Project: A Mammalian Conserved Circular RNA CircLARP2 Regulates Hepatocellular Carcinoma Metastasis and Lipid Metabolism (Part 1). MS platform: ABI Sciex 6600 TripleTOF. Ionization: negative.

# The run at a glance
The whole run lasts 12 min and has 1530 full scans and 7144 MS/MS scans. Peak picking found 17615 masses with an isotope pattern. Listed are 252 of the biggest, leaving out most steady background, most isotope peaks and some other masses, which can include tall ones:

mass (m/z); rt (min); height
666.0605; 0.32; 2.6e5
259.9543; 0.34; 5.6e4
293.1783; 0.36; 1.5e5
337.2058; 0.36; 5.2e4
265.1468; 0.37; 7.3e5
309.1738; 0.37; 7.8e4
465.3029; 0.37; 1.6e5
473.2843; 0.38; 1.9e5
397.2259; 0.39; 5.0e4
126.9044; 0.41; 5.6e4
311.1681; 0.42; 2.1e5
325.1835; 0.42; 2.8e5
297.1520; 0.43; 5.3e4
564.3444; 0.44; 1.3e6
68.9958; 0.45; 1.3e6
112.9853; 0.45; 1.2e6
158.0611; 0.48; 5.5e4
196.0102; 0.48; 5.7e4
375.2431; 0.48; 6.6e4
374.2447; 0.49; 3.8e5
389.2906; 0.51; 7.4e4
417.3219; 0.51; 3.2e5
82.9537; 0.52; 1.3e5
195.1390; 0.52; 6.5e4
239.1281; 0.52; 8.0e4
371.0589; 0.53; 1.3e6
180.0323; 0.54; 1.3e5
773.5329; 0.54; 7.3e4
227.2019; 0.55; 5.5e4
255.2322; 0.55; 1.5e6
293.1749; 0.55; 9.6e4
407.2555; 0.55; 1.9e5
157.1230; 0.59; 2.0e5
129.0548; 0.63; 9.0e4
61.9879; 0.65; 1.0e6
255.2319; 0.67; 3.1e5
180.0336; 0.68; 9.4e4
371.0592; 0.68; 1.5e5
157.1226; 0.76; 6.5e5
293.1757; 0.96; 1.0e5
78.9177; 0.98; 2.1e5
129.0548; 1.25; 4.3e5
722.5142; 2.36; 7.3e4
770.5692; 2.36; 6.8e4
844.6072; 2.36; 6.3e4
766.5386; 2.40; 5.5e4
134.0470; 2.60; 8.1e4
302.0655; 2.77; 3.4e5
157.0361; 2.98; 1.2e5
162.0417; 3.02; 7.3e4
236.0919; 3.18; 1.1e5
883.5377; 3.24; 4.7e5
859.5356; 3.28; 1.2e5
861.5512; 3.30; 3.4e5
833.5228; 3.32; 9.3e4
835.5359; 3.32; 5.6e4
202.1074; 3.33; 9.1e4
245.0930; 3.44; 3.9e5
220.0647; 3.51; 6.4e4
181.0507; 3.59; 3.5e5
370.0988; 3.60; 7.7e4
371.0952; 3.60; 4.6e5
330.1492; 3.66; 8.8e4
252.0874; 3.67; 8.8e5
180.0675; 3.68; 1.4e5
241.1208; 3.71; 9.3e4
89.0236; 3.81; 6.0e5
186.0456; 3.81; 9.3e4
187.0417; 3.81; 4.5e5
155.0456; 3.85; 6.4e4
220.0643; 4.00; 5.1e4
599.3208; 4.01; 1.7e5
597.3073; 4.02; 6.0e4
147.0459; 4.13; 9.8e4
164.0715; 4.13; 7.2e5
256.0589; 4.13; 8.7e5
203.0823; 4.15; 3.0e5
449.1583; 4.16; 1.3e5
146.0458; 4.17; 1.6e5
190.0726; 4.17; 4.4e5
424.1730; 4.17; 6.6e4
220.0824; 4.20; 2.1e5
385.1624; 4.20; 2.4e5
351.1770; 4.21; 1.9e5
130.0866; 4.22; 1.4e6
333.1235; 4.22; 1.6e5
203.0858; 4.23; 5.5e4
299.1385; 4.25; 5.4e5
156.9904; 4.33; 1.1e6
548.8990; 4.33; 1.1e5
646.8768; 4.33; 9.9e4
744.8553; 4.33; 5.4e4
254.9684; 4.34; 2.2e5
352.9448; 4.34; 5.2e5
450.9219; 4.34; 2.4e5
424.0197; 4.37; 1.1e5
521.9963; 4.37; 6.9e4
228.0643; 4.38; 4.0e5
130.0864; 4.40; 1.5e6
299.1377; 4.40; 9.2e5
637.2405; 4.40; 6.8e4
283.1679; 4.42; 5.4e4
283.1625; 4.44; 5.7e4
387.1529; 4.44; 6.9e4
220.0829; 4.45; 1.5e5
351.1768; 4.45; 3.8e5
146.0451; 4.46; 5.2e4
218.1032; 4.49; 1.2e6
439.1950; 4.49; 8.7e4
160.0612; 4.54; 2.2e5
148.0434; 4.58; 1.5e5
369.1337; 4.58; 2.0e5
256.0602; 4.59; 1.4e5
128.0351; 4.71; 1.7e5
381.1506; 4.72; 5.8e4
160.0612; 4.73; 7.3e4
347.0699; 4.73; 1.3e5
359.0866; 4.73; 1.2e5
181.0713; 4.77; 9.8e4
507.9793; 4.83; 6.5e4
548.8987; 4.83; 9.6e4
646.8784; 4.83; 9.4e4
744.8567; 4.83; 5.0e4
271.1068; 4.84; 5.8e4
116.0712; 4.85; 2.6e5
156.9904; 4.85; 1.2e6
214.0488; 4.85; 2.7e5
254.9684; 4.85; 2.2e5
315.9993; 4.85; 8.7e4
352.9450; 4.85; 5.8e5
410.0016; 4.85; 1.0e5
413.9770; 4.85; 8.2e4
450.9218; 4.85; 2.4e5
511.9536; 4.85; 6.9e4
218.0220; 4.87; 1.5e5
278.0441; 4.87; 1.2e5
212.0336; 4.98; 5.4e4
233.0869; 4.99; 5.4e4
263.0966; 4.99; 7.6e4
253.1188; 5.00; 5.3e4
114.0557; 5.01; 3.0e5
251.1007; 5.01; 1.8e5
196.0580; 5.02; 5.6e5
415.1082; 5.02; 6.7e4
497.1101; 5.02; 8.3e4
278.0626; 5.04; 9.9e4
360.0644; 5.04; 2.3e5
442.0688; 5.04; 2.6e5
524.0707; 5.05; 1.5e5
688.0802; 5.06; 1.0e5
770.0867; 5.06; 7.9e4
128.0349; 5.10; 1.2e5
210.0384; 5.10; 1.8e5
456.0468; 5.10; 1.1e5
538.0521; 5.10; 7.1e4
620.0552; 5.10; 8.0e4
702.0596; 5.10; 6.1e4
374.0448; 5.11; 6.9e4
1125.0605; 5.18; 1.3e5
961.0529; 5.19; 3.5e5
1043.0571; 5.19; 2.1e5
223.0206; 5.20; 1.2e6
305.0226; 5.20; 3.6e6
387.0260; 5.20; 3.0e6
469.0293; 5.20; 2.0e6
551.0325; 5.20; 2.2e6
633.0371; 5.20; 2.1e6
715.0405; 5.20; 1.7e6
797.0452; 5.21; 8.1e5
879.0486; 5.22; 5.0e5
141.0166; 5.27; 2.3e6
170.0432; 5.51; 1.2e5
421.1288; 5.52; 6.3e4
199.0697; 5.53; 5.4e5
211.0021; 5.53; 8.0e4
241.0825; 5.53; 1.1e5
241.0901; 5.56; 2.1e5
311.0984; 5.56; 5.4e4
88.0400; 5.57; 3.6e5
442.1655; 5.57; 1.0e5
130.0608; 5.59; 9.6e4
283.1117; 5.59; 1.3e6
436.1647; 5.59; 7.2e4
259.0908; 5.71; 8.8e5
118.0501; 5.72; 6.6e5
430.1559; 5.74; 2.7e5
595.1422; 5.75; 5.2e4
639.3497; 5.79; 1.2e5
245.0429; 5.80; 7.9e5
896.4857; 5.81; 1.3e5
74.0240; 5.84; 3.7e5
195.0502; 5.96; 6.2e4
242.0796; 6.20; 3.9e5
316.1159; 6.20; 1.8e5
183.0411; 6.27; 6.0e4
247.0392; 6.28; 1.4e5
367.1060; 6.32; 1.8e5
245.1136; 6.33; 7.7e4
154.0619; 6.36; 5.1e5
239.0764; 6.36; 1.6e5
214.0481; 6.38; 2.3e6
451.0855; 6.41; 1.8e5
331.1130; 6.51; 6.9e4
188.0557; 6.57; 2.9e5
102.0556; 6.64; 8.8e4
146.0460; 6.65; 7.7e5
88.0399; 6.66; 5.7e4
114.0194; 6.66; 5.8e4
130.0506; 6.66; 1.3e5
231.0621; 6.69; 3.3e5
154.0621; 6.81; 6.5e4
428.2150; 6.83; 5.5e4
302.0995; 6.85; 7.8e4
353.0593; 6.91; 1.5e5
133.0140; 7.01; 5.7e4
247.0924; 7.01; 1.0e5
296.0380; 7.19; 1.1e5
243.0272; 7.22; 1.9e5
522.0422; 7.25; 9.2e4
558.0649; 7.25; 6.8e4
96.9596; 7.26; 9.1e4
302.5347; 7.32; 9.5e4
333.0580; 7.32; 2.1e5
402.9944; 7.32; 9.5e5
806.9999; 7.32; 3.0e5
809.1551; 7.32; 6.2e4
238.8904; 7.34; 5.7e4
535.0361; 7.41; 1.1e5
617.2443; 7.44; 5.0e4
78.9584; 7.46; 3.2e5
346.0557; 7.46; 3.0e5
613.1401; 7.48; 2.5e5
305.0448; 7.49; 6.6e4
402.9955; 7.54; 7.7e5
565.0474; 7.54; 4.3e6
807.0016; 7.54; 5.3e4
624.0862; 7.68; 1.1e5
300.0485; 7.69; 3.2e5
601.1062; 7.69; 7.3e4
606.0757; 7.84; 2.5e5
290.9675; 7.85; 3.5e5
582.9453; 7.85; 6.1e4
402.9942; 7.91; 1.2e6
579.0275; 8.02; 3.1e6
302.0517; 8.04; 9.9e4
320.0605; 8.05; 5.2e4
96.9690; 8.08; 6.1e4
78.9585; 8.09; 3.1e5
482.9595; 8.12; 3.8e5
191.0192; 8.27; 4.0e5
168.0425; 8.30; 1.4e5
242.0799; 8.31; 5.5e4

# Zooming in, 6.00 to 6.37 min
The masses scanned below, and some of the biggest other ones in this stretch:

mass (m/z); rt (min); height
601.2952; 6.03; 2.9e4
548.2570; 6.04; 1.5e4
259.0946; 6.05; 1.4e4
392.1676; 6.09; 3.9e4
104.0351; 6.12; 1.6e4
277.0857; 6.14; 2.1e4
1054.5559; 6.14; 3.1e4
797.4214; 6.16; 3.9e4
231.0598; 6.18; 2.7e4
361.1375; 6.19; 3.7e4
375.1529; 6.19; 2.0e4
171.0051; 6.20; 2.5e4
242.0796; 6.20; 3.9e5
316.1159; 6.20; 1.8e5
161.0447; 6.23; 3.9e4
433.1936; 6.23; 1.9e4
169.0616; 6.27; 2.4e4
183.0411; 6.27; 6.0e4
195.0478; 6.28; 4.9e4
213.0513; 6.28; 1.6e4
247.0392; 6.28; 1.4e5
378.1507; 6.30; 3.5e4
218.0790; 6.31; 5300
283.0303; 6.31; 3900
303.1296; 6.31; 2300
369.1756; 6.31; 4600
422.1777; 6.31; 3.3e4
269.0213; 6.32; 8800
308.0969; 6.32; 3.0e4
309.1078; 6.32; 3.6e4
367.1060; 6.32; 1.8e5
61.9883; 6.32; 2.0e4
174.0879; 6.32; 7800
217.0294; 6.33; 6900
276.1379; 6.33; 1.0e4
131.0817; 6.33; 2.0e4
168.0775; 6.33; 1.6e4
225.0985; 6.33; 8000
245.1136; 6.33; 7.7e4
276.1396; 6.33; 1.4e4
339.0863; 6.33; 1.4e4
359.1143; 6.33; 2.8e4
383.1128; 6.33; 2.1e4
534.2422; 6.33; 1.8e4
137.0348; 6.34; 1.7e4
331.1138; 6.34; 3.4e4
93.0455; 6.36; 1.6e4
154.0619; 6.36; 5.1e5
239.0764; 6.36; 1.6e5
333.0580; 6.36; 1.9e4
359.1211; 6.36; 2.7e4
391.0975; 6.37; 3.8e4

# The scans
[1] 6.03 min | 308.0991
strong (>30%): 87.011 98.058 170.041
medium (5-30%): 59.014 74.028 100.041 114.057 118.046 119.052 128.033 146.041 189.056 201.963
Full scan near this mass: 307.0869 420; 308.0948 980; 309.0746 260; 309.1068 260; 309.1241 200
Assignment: Ion formula C11H18NO9-; adduct and structure open. A better scan would help confirm this.

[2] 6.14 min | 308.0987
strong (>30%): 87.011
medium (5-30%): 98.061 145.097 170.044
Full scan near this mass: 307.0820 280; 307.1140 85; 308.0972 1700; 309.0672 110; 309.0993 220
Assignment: C11H19NO9, seen as [M-H]-. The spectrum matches N-acetylneuraminate, CC(O)=NC1C(O)CC(O)(C(=O)O)OC1C(O)C(O)CO (MSI level 2). Alternative with the same formula: Aceneuramic acid (CC(=O)NC(C(O)CC(=O)C(=O)O)C(O)C(O)C(O)CO).
Peaks: 98.061: C5H8NO-

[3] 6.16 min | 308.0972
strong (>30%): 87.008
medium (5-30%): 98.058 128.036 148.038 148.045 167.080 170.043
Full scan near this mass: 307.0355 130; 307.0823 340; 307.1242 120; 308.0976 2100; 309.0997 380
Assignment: Level 3: C11H19NO9 | [M-H]- | N-acetylneuraminate or isomer | CC(O)=NC1C(O)CC(O)(C(=O)O)OC1C(O)C(O)CO Could also be Aceneuramic acid (CC(=O)NC(C(O)CC(=O)C(=O)O)C(O)C(O)C(O)CO).
Peaks: 87.008: C3H3O3-

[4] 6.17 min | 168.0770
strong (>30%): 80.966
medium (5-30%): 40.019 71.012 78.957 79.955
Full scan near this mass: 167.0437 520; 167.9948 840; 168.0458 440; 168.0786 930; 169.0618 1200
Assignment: Best ion formula, uncertain: C7H10N3O2-. A better scan would help confirm this. Much of the strong signal is not assigned to this ion. The spectrum may be mixed.

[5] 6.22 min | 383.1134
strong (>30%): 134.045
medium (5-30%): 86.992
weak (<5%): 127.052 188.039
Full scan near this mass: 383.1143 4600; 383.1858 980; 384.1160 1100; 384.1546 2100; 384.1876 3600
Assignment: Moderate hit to S-adenosylhomocysteine, Nc1ncnc2c1ncn2C1OC(CSCCC(N)C(=O)O)C(O)C1O; C14H20N6O5S as [M-H]-. The formula is firmer than the structure.
Peaks: 188.039: C7H10NO3S-; 134.045: C4H8NO4-

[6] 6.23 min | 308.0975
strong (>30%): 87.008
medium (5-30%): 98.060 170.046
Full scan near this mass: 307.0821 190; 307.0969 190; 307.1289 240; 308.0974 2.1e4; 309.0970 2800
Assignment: [M-H]-, C11H19NO9, CC(O)=NC1C(O)CC(O)(C(=O)O)OC1C(O)C(O)CO, N-acetylneuraminate [level 2] The isomer Aceneuramic acid (CC(=O)NC(C(O)CC(=O)C(=O)O)C(O)C(O)C(O)CO) fits about as well.
Peaks: 170.046: C7H8NO4-; 87.008: C3H3O3-

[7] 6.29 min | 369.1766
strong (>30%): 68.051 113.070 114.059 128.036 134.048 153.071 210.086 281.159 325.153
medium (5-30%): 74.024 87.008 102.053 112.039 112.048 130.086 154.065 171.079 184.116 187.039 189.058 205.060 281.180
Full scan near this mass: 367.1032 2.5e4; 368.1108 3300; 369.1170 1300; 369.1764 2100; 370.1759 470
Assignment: Small ions: 87.008 C3H3O3-, 74.024 C2H4NO2-, 68.051 C4H6N-.

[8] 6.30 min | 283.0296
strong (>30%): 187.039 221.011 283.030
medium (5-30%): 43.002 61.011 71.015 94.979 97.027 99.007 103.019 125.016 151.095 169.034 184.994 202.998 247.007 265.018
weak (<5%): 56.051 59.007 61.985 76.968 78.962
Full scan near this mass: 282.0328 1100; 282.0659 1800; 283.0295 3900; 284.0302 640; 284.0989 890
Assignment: Losses from the precursor: H2O to 265.018, 2 H2O to 247.007.

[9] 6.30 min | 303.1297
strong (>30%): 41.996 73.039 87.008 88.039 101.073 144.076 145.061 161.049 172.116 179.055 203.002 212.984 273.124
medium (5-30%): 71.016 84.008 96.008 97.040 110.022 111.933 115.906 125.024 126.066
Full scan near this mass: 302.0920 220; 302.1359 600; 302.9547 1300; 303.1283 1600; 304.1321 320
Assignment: Small ions: 144.076 C5H10N3O2-, 101.073 C4H9N2O-, 87.008 C3H3O3-, 84.008 C3H2NO2-. The spectrum may be mixed.

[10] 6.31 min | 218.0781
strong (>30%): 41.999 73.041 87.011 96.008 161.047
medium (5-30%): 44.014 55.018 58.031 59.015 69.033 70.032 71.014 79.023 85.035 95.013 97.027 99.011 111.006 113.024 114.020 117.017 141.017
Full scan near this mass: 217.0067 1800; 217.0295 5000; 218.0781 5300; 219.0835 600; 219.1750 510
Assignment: Best ion formula, uncertain: C7H12N3O5-. A better scan would help confirm this.
Candidates for C7H13N3O5 [M-H]-, with the chance of each: 0.29 Ser-Asn, NC(=O)CC(NC(=O)C(N)CO)C(=O)O; 0.03 Ser-Gly-Gly, NC(CO)C(=O)NCC(=O)NCC(=O)O; 0.68 something else
Peaks: 114.020: C4H4NO3-; 113.024: C5H5O3-; 97.027: C3H3N3O-•; 96.008: C4H2NO2-; 95.013: C5H3O2-; 73.041: C2H5N2O-; 71.014: C3H3O2-; 59.015: C2H3O2-; 44.014: CH2NO-; 41.999: CNO-

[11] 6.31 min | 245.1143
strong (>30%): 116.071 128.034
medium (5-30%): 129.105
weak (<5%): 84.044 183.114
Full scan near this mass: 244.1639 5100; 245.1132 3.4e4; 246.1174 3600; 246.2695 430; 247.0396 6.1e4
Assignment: Ion formula C10H17N2O5-; adduct and structure open.
Peaks: 183.114: C9H15N2O2- (CH2O3 lost); 128.034: C5H6NO3-; 116.071: C5H10NO2-

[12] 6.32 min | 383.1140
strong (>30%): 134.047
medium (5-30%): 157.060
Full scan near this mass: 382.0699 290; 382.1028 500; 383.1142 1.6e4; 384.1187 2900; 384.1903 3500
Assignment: [M-H]-, C14H20N6O5S, Nc1ncnc2c1ncn2C1OC(CSCCC(N)C(=O)O)C(O)C1O, S-adenosylhomocysteine [level 2]

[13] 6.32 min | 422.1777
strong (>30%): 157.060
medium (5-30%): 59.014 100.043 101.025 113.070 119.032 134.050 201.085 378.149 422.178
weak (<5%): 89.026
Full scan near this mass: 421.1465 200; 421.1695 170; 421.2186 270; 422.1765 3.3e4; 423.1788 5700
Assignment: Small ions: 101.025 C4H5O3-, 59.014 C2H3O2-.

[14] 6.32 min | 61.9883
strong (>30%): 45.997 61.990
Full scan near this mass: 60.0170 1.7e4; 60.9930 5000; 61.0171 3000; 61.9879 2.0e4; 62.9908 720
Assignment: Best ion formula, uncertain: NO3-. May be an in-source fragment. Much of the strong signal is not assigned to this ion.

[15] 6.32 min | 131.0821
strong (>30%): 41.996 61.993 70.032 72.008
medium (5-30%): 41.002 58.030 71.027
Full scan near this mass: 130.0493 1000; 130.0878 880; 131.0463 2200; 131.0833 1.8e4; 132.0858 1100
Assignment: Ion formula C5H11N2O2-; adduct and structure open. A better scan would help confirm this. Much of the strong signal is not assigned to this ion.

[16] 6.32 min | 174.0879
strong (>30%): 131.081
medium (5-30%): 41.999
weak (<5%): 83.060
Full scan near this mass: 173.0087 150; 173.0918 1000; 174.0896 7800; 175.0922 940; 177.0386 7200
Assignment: [M-H]- of C6H13N3O3, probably Citrulline, NC(=O)NCCCC(N)C(=O)O.
Candidates for C6H13N3O3 [M-H]-, with the chance of each: 0.85 Citrulline, NC(=O)NCCCC(N)C(=O)O; 0.15 something else
Peaks: 131.081: C5H11N2O2- (HNCO lost); 83.060: C4H7N2- (C2H5NO3 lost); 41.999: CNO- cyanate

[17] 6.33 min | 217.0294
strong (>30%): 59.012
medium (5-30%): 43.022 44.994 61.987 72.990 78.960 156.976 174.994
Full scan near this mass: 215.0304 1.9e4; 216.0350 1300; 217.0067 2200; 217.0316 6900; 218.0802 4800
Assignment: Best ion formula, uncertain: C5H12O7P-. The selected precursor is its M+2 isotope peak.

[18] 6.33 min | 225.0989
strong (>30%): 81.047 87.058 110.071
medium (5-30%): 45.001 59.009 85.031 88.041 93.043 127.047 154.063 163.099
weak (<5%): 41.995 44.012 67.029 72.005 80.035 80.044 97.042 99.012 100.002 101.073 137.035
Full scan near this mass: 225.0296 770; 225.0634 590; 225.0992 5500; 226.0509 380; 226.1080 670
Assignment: Likely formula C9H14N4O3 ([M-H]-, ion C9H13N4O3-). A better scan would help confirm this.
Candidates for C9H14N4O3 [M-H]-, with the chance of each: 0.28 Alanylhistidine, CC(N)C(=O)NC(Cc1cnc[nH]1)C(=O)O; 0.24 Carnosine, NCCC(=O)NC(Cc1cnc[nH]1)C(=O)O; 0.12 CNCC(=O)NC(Cc1cnc[nH]1)C(=O)O; 0.03 2-(ethylcarbamoylamino)-3-(1H-imidazol-5-yl)propanoic acid, CCNC(=O)NC(Cc1cnc[nH]1)C(=O)O; 0.33 something else
Peaks: 163.099: C8H11N4- (CH2O3 lost); 137.035: C6H5N2O2- (C3H8N2O lost); 101.073: C4H9N2O-; 88.041: C3H6NO2-; 81.047: C4H5N2-; 80.035: CH6NO3-; 67.029: C3H3N2-

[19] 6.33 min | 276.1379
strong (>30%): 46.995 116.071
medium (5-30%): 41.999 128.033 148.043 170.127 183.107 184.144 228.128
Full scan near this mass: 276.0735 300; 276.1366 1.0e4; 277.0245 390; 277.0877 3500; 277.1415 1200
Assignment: Best ion formula, uncertain: C11H20N3O5-. The selected precursor is its M+2 isotope peak.

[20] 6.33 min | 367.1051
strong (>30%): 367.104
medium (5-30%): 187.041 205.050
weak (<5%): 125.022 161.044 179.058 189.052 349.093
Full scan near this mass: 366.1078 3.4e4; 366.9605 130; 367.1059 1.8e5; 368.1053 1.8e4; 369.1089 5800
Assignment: Losses from the precursor: H2O to 349.093. Candidate ion formulas, none certain: C18H15N4O5-, score 0.60. The first would be C18H16N4O5 as [M-H]-. Under C18H15N4O5-: assigned ions: 349.093 C18H13N4O4-, 205.050 C11H9O4-, 189.052 C6H9N2O5-, 187.041 C11H7O3-.

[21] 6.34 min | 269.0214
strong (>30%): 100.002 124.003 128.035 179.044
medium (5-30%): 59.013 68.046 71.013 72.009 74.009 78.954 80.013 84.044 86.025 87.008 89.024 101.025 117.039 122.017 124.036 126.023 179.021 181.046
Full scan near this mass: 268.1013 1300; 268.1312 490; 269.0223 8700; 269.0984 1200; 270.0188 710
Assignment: Likely formula C8H12N2O5S ([M+Na-2H]-, ion C8H10N2NaO5S-). This ion alone may not settle the call.
Peaks: 179.044: C6H8N2NaO3- (C2H2O2S lost); 128.035: C5H6NO3-; 126.023: C2H8NO3S-; 117.039: C5H9OS-; 101.025: C4H5O3-; 100.002: CH3NNaO3-; 89.024: C3H5O3-; 87.008: C3H3O3-; 86.025: C3H4NO2-; 84.044: C2H7NNaO-; 80.013: C2H3NNaO-; 72.009: C2H2NO2-; 71.013: C3H3O2-; 59.013: C2H3O2-

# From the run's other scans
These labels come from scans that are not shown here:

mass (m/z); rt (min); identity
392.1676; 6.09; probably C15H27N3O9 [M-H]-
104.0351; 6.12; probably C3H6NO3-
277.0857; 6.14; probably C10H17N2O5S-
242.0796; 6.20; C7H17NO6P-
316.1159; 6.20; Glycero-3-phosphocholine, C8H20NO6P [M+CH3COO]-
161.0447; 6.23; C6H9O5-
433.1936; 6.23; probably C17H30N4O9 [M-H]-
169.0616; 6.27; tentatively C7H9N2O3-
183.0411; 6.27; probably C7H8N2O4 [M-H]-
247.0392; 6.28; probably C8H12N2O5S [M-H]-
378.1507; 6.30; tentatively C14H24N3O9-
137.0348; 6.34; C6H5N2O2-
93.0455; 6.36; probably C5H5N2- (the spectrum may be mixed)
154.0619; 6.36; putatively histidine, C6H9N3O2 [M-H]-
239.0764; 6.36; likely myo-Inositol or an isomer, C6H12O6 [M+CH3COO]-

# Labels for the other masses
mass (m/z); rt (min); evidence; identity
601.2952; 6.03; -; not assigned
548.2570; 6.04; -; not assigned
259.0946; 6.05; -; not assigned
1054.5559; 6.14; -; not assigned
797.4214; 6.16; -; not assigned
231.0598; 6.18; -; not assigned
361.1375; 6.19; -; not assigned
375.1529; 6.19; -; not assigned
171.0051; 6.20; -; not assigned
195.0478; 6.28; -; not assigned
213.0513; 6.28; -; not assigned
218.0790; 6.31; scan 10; tentatively C7H12N3O5-
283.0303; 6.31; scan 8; not assigned
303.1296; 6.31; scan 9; not assigned
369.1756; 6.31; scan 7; not assigned
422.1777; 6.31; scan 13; not assigned
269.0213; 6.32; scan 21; probably C8H12N2O5S [M+Na-2H]-
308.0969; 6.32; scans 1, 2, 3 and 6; putatively N-acetylneuraminate or an isomer, C11H19NO9 [M-H]-
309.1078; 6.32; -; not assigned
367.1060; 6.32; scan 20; not assigned
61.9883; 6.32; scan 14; tentatively NO3- (the spectrum may be mixed)
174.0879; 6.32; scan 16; likely Citrulline, C6H13N3O3 [M-H]-
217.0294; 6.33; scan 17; perhaps an isotope peak of C5H12O7P-
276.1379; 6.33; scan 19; perhaps an isotope peak of C11H20N3O5-
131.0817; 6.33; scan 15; probably C5H11N2O2- (the spectrum may be mixed)
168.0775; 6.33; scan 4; tentatively C7H10N3O2- (the spectrum may be mixed)
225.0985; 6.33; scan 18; probably C9H14N4O3 [M-H]-
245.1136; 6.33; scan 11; C10H17N2O5-
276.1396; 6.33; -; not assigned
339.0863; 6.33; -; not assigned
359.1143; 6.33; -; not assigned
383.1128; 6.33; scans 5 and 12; putatively S-adenosylhomocysteine, C14H20N6O5S [M-H]-
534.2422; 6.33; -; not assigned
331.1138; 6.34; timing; probably [2M+Na-2H]- of the molecule that gives 154.0619 (putatively histidine)
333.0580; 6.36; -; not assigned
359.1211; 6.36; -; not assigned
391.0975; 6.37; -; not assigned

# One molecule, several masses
- At 6.36 min, 2 masses probably come from one molecule, putatively histidine (C6H9N3O2): 154.0619 [M-H]- and 331.1138 [2M+Na-2H]-.